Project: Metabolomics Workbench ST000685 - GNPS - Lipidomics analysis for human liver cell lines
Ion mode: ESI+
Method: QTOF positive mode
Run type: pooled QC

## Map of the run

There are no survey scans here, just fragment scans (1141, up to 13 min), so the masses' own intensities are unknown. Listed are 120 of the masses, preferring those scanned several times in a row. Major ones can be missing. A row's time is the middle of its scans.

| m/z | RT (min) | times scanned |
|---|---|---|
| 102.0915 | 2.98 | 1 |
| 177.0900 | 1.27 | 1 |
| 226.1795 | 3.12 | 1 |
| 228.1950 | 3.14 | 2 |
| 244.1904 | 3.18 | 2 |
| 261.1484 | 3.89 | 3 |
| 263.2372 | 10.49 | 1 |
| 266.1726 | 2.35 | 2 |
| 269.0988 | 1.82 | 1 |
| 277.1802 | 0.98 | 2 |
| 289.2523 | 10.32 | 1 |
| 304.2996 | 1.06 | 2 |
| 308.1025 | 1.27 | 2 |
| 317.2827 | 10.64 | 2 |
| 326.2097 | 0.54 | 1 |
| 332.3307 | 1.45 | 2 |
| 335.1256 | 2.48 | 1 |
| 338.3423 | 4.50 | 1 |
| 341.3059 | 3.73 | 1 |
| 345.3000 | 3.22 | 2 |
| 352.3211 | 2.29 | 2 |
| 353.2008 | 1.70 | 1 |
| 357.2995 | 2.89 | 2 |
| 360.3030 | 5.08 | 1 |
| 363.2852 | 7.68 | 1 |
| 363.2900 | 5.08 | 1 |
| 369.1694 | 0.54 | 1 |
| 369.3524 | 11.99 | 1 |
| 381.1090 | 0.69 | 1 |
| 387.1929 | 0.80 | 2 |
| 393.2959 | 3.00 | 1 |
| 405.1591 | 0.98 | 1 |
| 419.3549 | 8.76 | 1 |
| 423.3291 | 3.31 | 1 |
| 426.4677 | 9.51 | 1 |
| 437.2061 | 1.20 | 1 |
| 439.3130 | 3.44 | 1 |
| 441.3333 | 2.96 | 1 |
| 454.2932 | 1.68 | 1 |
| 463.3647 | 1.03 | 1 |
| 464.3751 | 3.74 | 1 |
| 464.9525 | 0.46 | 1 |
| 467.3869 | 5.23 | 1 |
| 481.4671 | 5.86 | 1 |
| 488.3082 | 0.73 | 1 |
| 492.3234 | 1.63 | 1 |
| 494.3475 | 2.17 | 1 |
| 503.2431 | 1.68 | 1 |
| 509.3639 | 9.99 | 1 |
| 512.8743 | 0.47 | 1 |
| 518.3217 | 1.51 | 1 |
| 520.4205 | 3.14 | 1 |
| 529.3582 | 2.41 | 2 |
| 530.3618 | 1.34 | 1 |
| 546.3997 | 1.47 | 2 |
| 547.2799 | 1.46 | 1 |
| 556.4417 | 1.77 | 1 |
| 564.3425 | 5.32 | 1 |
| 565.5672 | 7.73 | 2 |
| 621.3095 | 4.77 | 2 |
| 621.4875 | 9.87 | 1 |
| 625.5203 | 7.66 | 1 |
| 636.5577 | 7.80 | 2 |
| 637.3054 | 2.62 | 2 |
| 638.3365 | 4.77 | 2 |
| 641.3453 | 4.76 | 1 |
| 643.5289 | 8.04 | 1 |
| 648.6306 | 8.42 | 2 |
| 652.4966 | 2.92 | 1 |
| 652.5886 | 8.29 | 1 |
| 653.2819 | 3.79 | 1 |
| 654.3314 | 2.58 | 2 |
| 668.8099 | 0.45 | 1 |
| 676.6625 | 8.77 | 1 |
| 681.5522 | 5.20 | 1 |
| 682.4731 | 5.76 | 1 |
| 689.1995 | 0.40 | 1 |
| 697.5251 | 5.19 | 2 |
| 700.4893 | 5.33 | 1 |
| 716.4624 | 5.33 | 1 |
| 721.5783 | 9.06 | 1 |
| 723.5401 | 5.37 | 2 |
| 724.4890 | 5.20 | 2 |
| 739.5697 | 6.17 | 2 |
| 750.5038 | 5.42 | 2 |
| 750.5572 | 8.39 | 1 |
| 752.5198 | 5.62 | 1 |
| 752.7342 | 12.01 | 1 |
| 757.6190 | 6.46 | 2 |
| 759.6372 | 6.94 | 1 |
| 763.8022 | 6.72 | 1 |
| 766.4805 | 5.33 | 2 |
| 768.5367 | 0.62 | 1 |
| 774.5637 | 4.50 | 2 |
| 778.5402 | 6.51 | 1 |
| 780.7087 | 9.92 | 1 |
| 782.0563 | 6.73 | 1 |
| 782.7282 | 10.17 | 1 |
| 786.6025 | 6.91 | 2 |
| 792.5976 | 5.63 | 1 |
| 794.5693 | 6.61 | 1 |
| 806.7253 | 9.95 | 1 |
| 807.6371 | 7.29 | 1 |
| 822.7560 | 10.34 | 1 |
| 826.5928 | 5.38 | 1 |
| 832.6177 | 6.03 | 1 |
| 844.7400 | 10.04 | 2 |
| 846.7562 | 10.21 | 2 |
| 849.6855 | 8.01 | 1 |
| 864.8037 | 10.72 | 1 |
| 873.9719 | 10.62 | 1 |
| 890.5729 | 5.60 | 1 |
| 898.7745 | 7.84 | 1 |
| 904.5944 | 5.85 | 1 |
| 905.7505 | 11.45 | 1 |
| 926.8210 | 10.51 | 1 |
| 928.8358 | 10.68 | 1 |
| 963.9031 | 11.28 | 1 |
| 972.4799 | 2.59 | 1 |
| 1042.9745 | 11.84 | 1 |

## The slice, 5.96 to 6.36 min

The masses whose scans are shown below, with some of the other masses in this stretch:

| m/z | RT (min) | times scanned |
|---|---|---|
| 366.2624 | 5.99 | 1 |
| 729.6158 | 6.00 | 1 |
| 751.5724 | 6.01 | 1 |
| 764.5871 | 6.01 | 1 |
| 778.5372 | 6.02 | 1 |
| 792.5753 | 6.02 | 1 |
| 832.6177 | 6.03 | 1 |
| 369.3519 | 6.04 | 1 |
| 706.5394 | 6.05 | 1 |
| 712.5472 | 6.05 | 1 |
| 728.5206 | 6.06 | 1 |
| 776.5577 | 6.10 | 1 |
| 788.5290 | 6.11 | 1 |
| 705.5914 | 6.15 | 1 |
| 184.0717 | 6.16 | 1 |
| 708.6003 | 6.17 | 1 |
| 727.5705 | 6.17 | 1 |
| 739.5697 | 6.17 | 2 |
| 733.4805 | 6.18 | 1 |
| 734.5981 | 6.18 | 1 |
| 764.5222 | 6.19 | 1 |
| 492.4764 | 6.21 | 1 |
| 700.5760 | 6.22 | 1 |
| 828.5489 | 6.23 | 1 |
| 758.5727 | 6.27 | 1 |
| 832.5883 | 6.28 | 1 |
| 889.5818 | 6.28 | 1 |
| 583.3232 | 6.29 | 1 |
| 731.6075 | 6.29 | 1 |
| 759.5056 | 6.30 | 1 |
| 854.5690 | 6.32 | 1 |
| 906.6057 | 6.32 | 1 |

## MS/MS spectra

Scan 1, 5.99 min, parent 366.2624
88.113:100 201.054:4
Best ion formula, uncertain: C21H36NO4+. This scan alone may not settle the call.
Peaks:
88.113 C5H14N+

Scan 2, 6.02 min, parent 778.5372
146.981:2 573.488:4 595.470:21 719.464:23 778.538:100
Best ion formula, uncertain: C42H78NNaO8P+.
Peaks:
778.538 C42H78NNaO8P+ (precursor)
719.464 C39H69NaO8P+ loss of C3H9N
146.981 C2H5NaO4P+

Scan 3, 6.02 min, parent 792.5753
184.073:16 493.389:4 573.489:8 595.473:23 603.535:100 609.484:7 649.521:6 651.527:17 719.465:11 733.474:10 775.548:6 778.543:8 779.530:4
C42H83NO10P+; most likely C42H79O10P as [M+NH4]+. No structure assigned. Class: Glycerophospholipids.
Peaks:
775.548 C42H80O10P+ loss of NH3
603.535 C39H71O4+
493.389 C30H53O5+
184.073 C5H15NO4P+

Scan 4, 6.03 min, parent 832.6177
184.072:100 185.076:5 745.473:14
Formula only (level 4): ion C49H87NO7P+; adduct uncertain.
Peaks:
184.072 C5H15NO4P+

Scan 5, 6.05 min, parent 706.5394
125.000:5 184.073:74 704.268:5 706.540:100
Lipid: PC 30:0 (C38H76NO8P, [M+H]+). Only the total of carbons and double bonds is known.
Peaks:
706.540 C38H77NO8P+ (precursor)
184.073 C5H15NO4P+
125.000 C2H6O4P+

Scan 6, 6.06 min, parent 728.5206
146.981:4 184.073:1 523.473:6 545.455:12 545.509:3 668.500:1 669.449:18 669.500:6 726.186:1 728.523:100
Elutes with scan 5, and together they fit one molecule, C38H76NO8P, as [M+H]+ there and [M+Na]+ here. The ion is then C38H76NNaO8P+.
Peaks:
728.523 C38H76NNaO8P+ (precursor)
669.449 C35H67NaO8P+ loss of C3H9N
146.981 C2H5NaO4P+

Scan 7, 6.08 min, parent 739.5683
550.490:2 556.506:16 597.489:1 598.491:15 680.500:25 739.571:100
C40H81N2NaO6P+; most likely C40H81N2O6P as [M+Na]+. No structure assigned.
Peaks:
739.571 C40H81N2NaO6P+ (precursor)
680.500 C37H72NNaO6P+ loss of C3H9N

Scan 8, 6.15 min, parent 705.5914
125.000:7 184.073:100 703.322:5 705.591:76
SM 34:0;O2, C39H81N2O6P, [M+H]+; sphingomyelin by its class-specific fragments.
Peaks:
705.591 C39H82N2O6P+ (precursor)
184.073 C5H15NO4P+
125.000 C2H6O4P+

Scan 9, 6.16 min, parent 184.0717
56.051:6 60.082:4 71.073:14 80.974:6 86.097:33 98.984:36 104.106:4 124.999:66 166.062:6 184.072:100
[M]+ of C5H15NO4P, probably Phosphocholine, C[N+](C)(C)CCOP(=O)([O-])O.
Ranked candidates for C5H14NO4P [M]+:
Phosphocholine, C[N+](C)(C)CCOP(=O)([O-])O: 0.81
none of these: 0.19
Peaks:
184.072 C5H15NO4P+ (precursor)
166.062 C5H13NO3P+ loss of H2O
124.999 C2H6O4P+ loss of C3H9N
104.106 C5H14NO+ choline
98.984 H4O4P+ loss of C5H11N
86.097 C5H12N+ loss of H3PO4
80.974 H2O3P+
60.082 C3H10N+ protonated trimethylamine

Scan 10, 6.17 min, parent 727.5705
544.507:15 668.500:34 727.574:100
Elutes with scan 8, and the two masses fit one molecule, C39H81N2O6P, as [M+H]+ there and [M+Na]+ here. The ion is then C39H81N2NaO6P+.
Peaks:
727.574 C39H81N2NaO6P+ (precursor)
668.500 C36H72NNaO6P+ loss of C3H9N

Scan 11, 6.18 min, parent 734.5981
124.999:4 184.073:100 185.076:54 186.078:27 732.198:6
C41H85NO7P+; most likely C41H84NO7P as [M+H]+. No structure assigned.
Peaks:
184.073 C5H15NO4P+
124.999 C2H6O4P+

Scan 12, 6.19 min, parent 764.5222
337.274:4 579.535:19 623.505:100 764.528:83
Lipid: PE 38:6 (C43H74NO8P, [M+H]+).
Peaks:
764.528 C43H75NO8P+ (precursor)
623.505 C41H67O4+
579.535 C37H71O4+
337.274 C21H37O3+

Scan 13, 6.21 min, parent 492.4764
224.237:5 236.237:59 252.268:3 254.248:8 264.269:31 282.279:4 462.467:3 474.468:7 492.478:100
Level 3: Cer 32:1;O2 | C32H63NO3 | [M+H-H2O]+.
Peaks:
492.478 C32H62NO2+ (precursor)
474.468 C32H60NO+ loss of H2O
462.467 C31H60NO+ loss of CH2O
282.279 C18H36NO+
264.269 C18H34N+
254.248 C16H32NO+
252.268 C17H34N+
236.237 C16H30N+
224.237 C15H30N+

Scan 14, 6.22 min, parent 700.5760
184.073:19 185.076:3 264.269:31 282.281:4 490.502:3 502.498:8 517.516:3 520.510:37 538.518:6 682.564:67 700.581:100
The fragments point to hexosylceramide: HexCer 18:1;O2/16:0, C40H77NO8, [M+H]+.
Peaks:
682.564 C40H76NO7+ loss of H2O
538.518 C34H68NO3+
520.510 C34H66NO2+
502.498 C34H64NO+
490.502 C33H64NO+
282.281 C18H36NO+
264.269 C18H34N+

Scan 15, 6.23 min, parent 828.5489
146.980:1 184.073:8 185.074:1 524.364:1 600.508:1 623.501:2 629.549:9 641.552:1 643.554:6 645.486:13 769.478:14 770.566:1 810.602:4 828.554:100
C46H80NNaO8P+; most likely C46H80NO8P as [M+Na]+. No structure assigned.
Peaks:
828.554 C46H80NNaO8P+ (precursor)
769.478 C43H71NaO8P+ loss of C3H9N

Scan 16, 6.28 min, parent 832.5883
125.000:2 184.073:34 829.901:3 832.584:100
Level 3: PC 40:7 | C48H82NO8P | [M+H]+.
Peaks:
832.584 C48H83NO8P+ (precursor)
184.073 C5H15NO4P+
125.000 C2H6O4P+

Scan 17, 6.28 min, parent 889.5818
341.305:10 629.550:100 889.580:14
C47H86O13P+; most likely C47H85O13P as [M+H]+. No structure assigned. Class: Glycerophospholipids.
Peaks:
889.580 C47H86O13P+ (precursor)
629.550 C41H73O4+
341.305 C21H41O3+

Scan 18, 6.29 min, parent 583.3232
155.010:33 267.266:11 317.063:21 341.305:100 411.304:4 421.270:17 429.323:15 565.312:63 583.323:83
Probably LPI 18:0, C27H53O12P, as [M+H-H2O]+.
Peaks:
583.323 C27H52O11P+ (precursor)
565.312 C27H50O10P+ loss of H2O
429.323 C24H45O6+
421.270 C21H42O6P+
411.304 C24H44O3P+
341.305 C21H41O3+
267.266 C18H35O+
155.010 C3H8O5P+

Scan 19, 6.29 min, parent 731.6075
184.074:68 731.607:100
The ion is C41H84N2O6P+.
Peaks:
731.607 C41H84N2O6P+ (precursor)
184.074 C5H15NO4P+

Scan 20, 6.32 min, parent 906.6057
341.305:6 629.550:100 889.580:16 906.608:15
Comes out with scan 17, and the two masses fit one molecule, C47H85O13P, as [M+H]+ there and [M+NH4]+ here. Tentatively the lipid PI 38:3 (C47H85O13P, [M+NH4]+).
Peaks:
906.608 C47H89NO13P+ (precursor)
889.580 C47H86O13P+ loss of NH3
629.550 C41H73O4+
341.305 C21H41O3+

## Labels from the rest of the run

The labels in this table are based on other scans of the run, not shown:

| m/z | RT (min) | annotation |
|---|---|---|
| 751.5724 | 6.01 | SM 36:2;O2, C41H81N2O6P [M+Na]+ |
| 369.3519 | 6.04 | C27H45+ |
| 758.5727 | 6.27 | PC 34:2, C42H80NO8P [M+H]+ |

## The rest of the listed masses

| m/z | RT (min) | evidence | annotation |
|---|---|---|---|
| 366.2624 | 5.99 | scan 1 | tentatively C21H36NO4+ |
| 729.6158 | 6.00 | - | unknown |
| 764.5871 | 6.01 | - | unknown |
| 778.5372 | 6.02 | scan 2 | tentatively C42H78NNaO8P+ |
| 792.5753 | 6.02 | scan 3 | probably C42H79O10P [M+NH4]+ |
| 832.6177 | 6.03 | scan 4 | C49H87NO7P+ |
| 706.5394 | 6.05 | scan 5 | PC 30:0, C38H76NO8P [M+H]+ |
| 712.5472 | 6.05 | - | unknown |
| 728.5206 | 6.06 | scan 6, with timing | probably [M+Na]+ of the molecule that gives 706.5394 (PC 30:0) |
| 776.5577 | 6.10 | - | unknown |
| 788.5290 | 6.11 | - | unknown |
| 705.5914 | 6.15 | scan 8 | SM 34:0;O2, C39H81N2O6P [M+H]+ |
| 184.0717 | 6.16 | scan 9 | likely Phosphocholine, C5H15NO4P [M]+ |
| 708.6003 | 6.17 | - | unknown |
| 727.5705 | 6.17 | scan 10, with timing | probably [M+Na]+ of the molecule that gives 705.5914 (SM 34:0;O2) |
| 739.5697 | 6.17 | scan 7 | probably C40H81N2O6P [M+Na]+ |
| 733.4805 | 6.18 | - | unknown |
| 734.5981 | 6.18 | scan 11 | probably C41H84NO7P [M+H]+ |
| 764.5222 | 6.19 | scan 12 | PE 38:6, C43H74NO8P [M+H]+ |
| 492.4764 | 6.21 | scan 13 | Cer 32:1;O2, C32H63NO3 [M+H-H2O]+ |
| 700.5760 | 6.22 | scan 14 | HexCer 18:1;O2/16:0, C40H77NO8 [M+H]+ |
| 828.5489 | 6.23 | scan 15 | probably C46H80NO8P [M+Na]+ |
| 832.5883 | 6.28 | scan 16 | PC 40:7, C48H82NO8P [M+H]+ |
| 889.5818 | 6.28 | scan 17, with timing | probably [M+H]+ of the molecule that gives 906.6057 (tentatively PI 38:3) |
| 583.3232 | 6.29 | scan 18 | likely LPI 18:0, C27H53O12P [M+H-H2O]+ |
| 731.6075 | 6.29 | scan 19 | C41H84N2O6P+ |
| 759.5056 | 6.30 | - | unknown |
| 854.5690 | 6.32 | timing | probably [M+Na]+ of the molecule that gives 832.5883 (PC 40:7) |
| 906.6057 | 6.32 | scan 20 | tentatively PI 38:3, C47H85O13P [M+NH4]+ |

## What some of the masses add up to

- At 6.05 min, 2 masses probably come from one molecule, PC 30:0 (C38H76NO8P): 706.5394 [M+H]+ and 728.5206 [M+Na]+.
- At 6.15 min, 2 masses probably come from one molecule, SM 34:0;O2 (C39H81N2O6P): 705.5914 [M+H]+ and 727.5705 [M+Na]+.
- At 6.28 min, 2 masses probably come from one molecule, PC 40:7 (C48H82NO8P): 832.5883 [M+H]+ and 854.5690 [M+Na]+.
- At 6.32 min, 2 masses probably come from one molecule, tentatively PI 38:3 (C47H85O13P): 906.6057 [M+NH4]+ and 889.5818 [M+H]+.